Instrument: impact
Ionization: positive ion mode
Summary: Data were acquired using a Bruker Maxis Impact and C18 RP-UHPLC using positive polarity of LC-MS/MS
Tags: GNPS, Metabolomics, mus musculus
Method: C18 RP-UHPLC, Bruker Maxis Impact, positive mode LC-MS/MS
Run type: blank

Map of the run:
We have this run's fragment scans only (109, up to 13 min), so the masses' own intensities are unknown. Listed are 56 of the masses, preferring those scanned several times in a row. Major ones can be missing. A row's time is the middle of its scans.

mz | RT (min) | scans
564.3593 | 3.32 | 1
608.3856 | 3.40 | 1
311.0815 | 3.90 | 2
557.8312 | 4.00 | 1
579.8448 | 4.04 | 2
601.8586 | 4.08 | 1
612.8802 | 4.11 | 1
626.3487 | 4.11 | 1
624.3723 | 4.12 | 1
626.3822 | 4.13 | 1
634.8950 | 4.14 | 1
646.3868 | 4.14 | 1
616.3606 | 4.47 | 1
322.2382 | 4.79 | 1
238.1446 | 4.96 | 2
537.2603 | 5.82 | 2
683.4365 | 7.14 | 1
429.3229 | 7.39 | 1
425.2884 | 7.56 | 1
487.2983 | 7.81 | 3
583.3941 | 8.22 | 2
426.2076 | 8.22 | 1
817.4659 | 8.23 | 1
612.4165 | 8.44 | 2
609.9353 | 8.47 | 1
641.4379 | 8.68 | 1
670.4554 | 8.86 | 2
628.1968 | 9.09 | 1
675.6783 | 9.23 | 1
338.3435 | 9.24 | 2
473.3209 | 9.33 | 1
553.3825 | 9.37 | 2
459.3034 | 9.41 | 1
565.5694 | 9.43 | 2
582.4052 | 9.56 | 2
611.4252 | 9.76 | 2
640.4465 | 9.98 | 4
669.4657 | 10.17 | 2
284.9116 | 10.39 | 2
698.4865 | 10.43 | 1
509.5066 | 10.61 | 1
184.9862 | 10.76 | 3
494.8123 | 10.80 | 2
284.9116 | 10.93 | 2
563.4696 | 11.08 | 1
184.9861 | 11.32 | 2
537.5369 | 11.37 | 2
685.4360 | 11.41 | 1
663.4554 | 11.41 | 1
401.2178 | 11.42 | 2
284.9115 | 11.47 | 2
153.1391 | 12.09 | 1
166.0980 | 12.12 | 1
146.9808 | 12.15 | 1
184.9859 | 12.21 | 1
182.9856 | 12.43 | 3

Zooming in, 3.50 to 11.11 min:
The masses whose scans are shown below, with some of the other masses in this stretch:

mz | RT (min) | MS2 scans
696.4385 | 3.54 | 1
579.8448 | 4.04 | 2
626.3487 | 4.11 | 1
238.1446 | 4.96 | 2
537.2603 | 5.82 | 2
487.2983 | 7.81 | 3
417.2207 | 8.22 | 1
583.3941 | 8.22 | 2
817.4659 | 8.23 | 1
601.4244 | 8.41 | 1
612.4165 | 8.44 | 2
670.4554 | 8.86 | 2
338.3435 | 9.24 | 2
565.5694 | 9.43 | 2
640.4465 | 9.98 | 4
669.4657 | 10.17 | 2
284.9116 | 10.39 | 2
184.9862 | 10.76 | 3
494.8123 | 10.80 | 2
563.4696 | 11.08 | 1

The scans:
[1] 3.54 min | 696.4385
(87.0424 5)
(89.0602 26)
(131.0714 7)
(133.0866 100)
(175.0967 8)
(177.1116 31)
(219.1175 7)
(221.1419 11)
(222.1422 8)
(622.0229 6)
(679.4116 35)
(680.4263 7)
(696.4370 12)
[M+NH4]+ of C30H62O16, probably HO-PEG15-OH, OCCOCCOCCOCCOCCOCCOCCOCCOCCOCCOCCOCCOCCOCCOCCO. Class: Organooxygen compounds.
Ranked candidates for C30H62O16 [M+NH4]+:
  HO-PEG15-OH, OCCOCCOCCOCCOCCOCCOCCOCCOCCOCCOCCOCCOCCOCCOCCO: 73%
  something else: 27%
Peak assignments:
  696.4370 precursor
  679.4116 C30H63O16+ (loss of NH3)
  221.1419 C13H19NO2+•
  219.1175 C17H15+
  177.1116 C8H17O4+ from *CCOCCOCCOCCO
  175.0967 C8H15O4+
  133.0866 C6H13O3+ from *CCOCCOCCO
  89.0602 C4H9O2+ from *CCOCCO

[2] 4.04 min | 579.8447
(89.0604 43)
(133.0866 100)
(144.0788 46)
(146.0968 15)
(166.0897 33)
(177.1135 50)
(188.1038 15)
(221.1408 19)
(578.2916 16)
No confident match or formula.

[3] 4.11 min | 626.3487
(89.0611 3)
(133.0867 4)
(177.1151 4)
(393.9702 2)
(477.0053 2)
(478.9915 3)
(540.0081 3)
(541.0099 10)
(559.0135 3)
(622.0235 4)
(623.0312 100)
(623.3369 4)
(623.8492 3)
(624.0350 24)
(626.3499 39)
Ion formula probably C32H52NO11+. A better scan would help confirm this. Much of the strong signal is not assigned to this ion.

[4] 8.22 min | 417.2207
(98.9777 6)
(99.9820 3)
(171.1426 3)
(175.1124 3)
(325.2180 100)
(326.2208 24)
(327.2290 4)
Candidate ion formulas, none certain: C23H33N2O3S+, score 0.26.

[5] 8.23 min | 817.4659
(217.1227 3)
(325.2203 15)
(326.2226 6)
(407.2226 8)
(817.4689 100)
Likely formula C50H66O8 ([M+Na]+, ion C50H66NaO8+). A better scan would help confirm this.
Ranked candidates for C50H66O8 [M+Na]+:
  CC(C)(C)c1cc(C(C)(CC(=O)OCCOC(=O)CC(C)(c2ccc(O)c(C(C)(C)C)c2)c2ccc(O)c(C(C)(C)C)c2)c2ccc(O)c(C(C)(C)C)c2)ccc1O: 37%
  CC(C)(C)c1cc(O)ccc1C(C)(CC(=O)OCCOC(=O)CC(C)(c1ccc(O)cc1C(C)(C)C)c1ccc(O)cc1C(C)(C)C)c1ccc(O)cc1C(C)(C)C: 5%
  something else: 58%
Peak assignments:
  817.4689 precursor
  407.2226 C26H31O4+
  325.2203 C15H33O7+
  217.1227 C14H17O2+

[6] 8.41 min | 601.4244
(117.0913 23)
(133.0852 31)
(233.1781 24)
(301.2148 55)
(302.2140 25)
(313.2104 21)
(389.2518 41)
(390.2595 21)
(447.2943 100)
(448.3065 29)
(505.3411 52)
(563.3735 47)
Ion formula probably C40H57O4+. A better scan would help confirm this. Much of the strong signal is not assigned to this ion.

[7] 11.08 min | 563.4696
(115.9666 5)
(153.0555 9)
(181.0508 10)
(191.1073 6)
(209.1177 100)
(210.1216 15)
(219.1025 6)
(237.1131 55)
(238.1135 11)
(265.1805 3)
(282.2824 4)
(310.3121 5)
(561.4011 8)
Likely formula C35H62O5 ([M+H]+, ion C35H63O5+). A better scan would help confirm this.
Peak assignments:
  237.1131 C13H17O4+
  219.1025 C13H15O3+
  209.1177 C12H17O3+
  191.1073 C12H15O2+
  153.0555 C8H9O3+

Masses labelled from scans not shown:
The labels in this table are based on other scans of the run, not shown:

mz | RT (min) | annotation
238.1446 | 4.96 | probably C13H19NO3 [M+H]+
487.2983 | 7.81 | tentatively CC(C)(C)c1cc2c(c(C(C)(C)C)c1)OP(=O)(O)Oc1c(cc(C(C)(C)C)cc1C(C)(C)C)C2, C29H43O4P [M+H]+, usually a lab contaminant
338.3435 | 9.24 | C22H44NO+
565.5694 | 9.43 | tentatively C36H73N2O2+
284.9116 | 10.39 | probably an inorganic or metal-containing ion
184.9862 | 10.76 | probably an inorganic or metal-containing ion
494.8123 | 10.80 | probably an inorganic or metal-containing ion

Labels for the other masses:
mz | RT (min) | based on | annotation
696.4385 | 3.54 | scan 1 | likely HO-PEG15-OH, C30H62O16 [M+NH4]+, usually a lab contaminant
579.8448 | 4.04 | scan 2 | unassigned
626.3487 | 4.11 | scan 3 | tentatively C32H52NO11+ (the spectrum may be mixed)
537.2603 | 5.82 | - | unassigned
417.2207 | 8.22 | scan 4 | unassigned
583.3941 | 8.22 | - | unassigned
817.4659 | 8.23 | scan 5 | probably C50H66O8 [M+Na]+
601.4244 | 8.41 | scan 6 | tentatively C40H57O4+ (the spectrum may be mixed)
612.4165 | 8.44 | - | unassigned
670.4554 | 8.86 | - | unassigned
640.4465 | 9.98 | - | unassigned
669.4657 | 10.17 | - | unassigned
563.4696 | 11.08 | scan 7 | probably C35H62O5 [M+H]+